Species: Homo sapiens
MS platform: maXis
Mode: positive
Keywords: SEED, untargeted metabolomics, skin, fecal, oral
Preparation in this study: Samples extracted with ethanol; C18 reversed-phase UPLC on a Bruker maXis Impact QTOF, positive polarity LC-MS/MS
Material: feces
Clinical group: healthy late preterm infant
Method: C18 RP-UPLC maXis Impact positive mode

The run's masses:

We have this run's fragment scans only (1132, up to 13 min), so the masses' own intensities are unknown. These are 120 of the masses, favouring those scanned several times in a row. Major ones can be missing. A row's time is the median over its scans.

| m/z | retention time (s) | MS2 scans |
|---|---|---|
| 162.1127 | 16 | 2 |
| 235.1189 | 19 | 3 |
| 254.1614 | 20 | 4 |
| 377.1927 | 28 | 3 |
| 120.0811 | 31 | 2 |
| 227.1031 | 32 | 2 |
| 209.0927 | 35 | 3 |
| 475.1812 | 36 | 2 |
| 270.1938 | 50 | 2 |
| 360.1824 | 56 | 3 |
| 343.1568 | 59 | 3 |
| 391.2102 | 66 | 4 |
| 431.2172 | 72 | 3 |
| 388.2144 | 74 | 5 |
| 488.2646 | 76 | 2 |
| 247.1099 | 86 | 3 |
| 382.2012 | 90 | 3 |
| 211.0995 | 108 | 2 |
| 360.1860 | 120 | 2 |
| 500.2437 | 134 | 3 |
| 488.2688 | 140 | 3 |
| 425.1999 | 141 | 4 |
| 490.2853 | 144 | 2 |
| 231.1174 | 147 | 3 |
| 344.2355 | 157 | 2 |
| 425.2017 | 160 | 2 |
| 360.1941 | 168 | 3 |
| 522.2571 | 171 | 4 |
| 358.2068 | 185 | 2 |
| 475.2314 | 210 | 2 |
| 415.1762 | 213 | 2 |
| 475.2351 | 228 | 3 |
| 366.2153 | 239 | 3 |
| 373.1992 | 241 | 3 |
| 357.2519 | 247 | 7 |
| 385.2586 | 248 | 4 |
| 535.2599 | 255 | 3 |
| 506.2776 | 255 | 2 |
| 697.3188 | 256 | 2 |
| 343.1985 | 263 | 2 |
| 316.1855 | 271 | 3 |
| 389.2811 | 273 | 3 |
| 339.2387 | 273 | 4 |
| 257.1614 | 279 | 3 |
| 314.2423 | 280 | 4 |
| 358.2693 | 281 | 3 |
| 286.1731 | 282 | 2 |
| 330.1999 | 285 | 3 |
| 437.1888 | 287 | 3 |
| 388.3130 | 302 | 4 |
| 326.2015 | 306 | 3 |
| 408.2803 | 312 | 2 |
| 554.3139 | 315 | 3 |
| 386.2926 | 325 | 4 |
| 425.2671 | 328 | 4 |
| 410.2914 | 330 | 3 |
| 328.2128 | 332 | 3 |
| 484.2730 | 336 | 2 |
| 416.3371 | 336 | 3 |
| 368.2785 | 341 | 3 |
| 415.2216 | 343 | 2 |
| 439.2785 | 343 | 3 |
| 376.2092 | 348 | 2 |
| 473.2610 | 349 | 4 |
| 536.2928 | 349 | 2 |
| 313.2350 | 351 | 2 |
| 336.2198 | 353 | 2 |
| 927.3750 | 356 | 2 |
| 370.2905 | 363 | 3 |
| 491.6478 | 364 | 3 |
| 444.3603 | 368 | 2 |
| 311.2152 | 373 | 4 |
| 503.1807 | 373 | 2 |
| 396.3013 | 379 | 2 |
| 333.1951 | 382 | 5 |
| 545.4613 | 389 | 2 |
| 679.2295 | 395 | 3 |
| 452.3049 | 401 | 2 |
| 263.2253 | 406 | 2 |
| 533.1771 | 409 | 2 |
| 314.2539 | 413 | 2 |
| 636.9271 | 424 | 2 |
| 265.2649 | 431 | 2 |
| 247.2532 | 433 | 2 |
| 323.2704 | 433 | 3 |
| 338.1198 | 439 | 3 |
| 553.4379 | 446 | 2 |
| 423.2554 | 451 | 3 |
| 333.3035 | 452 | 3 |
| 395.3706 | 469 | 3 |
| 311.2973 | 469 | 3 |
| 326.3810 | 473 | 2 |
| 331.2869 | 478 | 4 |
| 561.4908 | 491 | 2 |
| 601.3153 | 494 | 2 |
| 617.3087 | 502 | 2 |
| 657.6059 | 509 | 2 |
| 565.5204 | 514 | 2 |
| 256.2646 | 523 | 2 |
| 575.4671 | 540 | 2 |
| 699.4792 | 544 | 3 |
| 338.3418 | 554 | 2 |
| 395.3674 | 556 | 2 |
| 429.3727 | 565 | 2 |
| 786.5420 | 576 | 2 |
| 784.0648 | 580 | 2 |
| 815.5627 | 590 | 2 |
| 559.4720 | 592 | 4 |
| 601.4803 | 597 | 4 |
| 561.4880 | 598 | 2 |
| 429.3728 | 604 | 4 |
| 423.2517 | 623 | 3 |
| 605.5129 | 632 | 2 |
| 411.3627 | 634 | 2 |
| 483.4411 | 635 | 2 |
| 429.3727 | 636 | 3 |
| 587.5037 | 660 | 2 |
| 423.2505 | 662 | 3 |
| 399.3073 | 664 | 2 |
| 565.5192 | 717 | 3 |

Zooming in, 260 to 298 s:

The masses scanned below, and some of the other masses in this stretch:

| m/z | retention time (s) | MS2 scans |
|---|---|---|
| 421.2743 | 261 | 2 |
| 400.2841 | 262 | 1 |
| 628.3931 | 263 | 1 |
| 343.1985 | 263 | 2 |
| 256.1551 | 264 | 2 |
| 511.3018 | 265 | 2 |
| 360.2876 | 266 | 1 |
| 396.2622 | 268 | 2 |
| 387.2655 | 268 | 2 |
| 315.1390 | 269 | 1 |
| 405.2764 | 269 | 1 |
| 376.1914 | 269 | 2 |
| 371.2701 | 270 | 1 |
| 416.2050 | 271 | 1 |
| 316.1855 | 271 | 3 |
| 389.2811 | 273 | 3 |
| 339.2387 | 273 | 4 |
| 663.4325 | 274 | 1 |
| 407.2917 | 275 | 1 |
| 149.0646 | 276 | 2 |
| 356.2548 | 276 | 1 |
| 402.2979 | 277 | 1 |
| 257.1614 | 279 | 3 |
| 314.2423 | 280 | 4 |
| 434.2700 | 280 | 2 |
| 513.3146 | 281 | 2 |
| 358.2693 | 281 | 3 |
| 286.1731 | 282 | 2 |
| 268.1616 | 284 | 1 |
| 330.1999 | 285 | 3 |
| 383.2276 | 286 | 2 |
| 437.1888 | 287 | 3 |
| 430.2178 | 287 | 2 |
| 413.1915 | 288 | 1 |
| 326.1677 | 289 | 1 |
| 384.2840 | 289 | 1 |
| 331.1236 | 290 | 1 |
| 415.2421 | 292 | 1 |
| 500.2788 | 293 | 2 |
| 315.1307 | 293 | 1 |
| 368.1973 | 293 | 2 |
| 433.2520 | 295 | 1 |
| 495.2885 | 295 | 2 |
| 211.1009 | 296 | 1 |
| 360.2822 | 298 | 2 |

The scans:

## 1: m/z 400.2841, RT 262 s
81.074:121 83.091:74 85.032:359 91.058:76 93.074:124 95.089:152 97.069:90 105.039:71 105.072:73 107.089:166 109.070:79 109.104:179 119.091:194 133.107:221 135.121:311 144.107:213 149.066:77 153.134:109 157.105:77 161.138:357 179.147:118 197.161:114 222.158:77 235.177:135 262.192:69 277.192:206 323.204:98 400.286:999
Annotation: Not annotated.

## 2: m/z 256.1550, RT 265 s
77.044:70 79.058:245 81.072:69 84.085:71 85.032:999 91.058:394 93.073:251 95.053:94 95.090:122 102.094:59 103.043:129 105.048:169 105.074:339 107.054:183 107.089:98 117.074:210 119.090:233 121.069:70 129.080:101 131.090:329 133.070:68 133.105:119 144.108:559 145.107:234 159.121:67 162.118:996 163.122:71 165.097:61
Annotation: Tentative composition C13H22NO4+. Some main peaks are unassigned, so the spectrum may be mixed.

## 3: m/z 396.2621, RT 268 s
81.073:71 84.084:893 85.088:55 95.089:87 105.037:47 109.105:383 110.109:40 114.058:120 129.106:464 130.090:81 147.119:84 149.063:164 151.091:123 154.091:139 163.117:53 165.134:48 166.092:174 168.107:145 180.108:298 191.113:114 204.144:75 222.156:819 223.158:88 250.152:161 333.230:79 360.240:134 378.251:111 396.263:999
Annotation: Losses from the precursor: H2O to 378.251, 2 H2O to 360.240.

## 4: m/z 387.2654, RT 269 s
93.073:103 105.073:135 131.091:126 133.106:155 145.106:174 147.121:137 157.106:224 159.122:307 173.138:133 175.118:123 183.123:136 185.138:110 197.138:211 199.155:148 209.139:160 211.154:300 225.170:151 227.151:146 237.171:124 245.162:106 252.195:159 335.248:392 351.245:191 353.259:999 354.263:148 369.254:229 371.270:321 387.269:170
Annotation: Losses from the precursor: H2O to 369.254, 2 H2O to 351.245.

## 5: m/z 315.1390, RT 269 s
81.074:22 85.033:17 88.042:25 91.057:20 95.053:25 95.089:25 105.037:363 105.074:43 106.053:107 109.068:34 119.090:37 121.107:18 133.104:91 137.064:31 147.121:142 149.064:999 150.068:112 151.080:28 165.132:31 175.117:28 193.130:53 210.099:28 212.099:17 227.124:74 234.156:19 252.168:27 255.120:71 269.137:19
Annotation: Ranked ion formulas (unconfirmed): C14H23N2O4S+ 0.17.

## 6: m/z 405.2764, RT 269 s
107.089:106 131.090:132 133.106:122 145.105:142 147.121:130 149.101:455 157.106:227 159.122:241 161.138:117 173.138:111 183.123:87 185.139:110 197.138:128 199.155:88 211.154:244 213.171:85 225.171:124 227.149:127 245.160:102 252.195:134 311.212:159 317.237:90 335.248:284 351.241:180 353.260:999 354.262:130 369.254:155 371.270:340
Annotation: Tentative composition C23H37N2O4+.

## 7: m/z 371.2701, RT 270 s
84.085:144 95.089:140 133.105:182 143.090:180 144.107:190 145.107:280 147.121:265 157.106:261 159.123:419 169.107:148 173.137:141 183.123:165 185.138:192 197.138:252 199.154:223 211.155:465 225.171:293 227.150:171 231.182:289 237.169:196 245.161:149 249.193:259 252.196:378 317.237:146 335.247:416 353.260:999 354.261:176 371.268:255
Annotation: Losses from the precursor: H2O to 353.260, 2 H2O to 335.247, 3 H2O to 317.237.

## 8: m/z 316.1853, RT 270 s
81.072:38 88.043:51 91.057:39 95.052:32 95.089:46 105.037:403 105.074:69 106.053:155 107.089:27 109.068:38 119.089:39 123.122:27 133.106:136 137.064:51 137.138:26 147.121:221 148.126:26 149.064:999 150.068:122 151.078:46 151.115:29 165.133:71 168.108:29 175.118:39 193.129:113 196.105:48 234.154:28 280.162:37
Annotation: Tentative composition C14H26N3O5+. The call may need more than this one scan. Some main peaks are unassigned, so the spectrum may be mixed.

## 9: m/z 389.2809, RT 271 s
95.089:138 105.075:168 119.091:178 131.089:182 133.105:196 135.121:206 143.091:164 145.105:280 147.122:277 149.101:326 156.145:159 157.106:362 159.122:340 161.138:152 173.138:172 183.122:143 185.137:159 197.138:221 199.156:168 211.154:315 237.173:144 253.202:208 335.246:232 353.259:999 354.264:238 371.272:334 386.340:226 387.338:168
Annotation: Losses from the precursor: H2O to 371.272, 2 H2O to 353.259.

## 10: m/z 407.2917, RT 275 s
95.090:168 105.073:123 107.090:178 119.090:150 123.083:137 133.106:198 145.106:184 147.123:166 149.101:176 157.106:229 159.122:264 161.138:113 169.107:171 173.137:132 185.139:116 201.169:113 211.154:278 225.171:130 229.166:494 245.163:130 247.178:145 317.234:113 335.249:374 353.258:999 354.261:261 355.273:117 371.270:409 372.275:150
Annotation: Losses from the precursor: 2 H2O to 371.270, 3 H2O to 353.258.

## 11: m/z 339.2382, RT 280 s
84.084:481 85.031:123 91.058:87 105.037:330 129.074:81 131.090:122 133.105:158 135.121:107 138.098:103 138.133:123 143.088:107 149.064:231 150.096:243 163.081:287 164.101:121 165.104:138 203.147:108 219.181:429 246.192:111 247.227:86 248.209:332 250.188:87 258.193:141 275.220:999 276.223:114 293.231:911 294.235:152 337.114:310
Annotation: Losses from the precursor: CH2O2 to 293.231, CH2O2 + H2O to 275.220.

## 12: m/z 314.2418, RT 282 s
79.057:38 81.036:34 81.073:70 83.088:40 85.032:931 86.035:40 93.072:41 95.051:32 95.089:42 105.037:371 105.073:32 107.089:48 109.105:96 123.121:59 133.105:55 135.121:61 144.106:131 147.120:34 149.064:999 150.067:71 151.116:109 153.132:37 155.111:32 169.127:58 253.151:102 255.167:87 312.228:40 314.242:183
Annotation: Tentative composition C18H33O4+. The selected precursor is its M+1 isotope peak.

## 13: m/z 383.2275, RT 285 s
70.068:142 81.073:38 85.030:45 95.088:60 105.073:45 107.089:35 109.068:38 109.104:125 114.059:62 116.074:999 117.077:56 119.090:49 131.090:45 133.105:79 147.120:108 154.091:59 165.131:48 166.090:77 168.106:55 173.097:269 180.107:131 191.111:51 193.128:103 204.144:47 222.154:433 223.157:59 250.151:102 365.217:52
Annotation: Formula only (level 4): C22H27FN4O, [M+H]+.
Assigned peaks: 365.217 = C22H26FN4+ loss of H2O; 173.097 = C12H13O+; 147.120 = C8H16FO+; 105.073 = C5H10FO+

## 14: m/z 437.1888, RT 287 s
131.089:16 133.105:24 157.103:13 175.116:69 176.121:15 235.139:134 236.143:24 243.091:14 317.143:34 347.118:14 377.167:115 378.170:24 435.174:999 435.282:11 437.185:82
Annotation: Losses from the precursor: C2H4O2 to 377.167. Ranked ion formulas (unconfirmed): C25H29N2O3S+ 0.08.

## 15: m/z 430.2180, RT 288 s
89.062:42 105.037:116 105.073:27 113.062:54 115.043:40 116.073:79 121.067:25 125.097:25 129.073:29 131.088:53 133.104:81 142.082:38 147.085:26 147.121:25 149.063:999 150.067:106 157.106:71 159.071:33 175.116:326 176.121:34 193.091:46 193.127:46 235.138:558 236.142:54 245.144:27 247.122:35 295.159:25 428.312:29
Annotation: Ranked ion formulas (unconfirmed): C23H32N3O3S+ 0.18.

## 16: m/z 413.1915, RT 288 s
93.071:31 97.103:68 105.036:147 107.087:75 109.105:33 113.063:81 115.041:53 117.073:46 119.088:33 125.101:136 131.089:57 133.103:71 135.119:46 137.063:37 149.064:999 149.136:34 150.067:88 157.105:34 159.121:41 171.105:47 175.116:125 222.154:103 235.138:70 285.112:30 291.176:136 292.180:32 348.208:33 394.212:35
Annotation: By mass alone: 107.087 C8H11+, 97.103 C7H13+. Ranked ion formulas (unconfirmed): C23H29N2O3S+ 0.18.

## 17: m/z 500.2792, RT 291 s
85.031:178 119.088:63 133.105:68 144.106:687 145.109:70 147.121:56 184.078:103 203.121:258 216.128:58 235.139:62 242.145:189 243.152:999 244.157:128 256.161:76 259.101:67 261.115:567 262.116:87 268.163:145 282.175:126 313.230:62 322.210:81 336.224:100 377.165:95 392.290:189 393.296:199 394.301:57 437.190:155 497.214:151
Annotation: Ranked ion formulas (unconfirmed): C25H43NO7P+ 0.34.

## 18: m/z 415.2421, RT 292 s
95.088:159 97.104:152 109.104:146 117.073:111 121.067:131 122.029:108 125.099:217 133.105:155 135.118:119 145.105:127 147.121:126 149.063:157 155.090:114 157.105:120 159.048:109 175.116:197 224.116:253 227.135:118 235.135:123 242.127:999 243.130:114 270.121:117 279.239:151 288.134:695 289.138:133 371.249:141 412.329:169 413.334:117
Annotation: By mass alone: 135.118 C10H15+.

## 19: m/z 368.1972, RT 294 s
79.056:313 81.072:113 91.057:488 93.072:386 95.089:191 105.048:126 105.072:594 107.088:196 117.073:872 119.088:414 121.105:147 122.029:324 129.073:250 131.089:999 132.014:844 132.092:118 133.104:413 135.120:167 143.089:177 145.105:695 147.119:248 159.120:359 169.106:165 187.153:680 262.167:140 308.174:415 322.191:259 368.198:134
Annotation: Losses from the precursor: CH2O2 to 322.191. By mass alone: 79.056 C6H7+.

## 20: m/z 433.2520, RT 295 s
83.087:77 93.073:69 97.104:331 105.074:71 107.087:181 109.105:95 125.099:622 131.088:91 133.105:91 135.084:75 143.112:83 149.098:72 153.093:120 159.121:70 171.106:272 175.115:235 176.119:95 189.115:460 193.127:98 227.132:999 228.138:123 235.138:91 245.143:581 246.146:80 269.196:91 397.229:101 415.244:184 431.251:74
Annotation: Losses from the precursor: H2O to 415.244, 2 H2O to 397.229. By mass alone: 107.087 C8H11+, 83.087 C6H11+.

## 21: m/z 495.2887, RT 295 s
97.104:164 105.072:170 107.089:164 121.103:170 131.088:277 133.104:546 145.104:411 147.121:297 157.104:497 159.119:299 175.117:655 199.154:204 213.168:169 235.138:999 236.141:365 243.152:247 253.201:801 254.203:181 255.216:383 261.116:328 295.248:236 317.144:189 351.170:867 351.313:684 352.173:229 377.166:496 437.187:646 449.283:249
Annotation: Losses from the precursor: CH2O2 to 449.283. Ranked ion formulas (unconfirmed): C26H43N2O5S+ 0.63. If C26H43N2O5S+: fragment formulas: 449.283 C25H41N2O3S+, 351.313 C23H43S+, 317.144 C15H25O5S+, 295.248 C19H35S+, 255.216 C16H31S+, 253.201 C16H29S+, 235.138 C11H23O3S+, 213.168 C13H25S+, 199.154 C12H23S+, 175.117 C9H19OS+, 159.119 C9H19S+, 157.104 C9H17S+, 147.121 C8H19S+, 145.104 C8H17S+, 133.104 C7H17S+, 121.103 C9H13+, 105.072 C5H13S+.

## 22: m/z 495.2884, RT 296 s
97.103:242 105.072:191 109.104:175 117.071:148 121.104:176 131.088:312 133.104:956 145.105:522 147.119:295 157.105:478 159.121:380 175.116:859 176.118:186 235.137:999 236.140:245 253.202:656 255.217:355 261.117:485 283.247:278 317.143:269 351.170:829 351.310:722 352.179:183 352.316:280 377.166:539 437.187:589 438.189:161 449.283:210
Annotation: Tentative composition C27H44O6P+. Some main peaks are unassigned, so the spectrum may be mixed.

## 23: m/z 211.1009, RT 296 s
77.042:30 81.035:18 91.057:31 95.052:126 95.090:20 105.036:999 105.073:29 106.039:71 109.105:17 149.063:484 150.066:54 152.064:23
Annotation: Ranked ion formulas (unconfirmed): C8H19O4S+ 0.27.

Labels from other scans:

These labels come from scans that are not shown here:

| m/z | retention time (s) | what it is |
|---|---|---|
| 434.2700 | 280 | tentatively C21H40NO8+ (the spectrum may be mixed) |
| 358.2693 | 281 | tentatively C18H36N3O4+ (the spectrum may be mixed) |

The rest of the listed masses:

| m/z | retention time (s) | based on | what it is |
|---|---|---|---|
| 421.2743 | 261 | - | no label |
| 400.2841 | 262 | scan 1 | no label |
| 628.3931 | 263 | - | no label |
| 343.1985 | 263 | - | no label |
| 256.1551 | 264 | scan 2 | tentatively C13H22NO4+ (the spectrum may be mixed) |
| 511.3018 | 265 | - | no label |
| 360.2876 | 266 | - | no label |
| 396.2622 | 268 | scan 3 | no label |
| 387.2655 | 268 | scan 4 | no label |
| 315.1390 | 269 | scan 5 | no label |
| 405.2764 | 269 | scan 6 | tentatively C23H37N2O4+ |
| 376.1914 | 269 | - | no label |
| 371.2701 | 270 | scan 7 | no label |
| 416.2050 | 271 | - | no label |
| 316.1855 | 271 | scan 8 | tentatively C14H26N3O5+ (the spectrum may be mixed) |
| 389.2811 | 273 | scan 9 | no label |
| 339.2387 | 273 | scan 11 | no label |
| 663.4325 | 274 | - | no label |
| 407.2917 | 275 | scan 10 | no label |
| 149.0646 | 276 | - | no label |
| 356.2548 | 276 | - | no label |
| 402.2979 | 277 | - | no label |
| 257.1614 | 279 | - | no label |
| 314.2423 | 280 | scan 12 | perhaps an isotope peak of C18H33O4+ |
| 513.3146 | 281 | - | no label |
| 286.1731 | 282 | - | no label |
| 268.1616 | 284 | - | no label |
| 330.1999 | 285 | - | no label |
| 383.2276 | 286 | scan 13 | probably C22H27FN4O [M+H]+ |
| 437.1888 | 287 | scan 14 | no label |
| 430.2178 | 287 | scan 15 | no label |
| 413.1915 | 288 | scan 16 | no label |
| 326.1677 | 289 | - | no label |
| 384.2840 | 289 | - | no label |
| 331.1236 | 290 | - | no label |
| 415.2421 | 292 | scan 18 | no label |
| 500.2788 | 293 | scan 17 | no label |
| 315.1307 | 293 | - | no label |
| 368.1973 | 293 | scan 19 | no label |
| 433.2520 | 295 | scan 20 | no label |
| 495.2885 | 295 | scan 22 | tentatively C27H44O6P+ (the spectrum may be mixed) |
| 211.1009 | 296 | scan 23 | no label |
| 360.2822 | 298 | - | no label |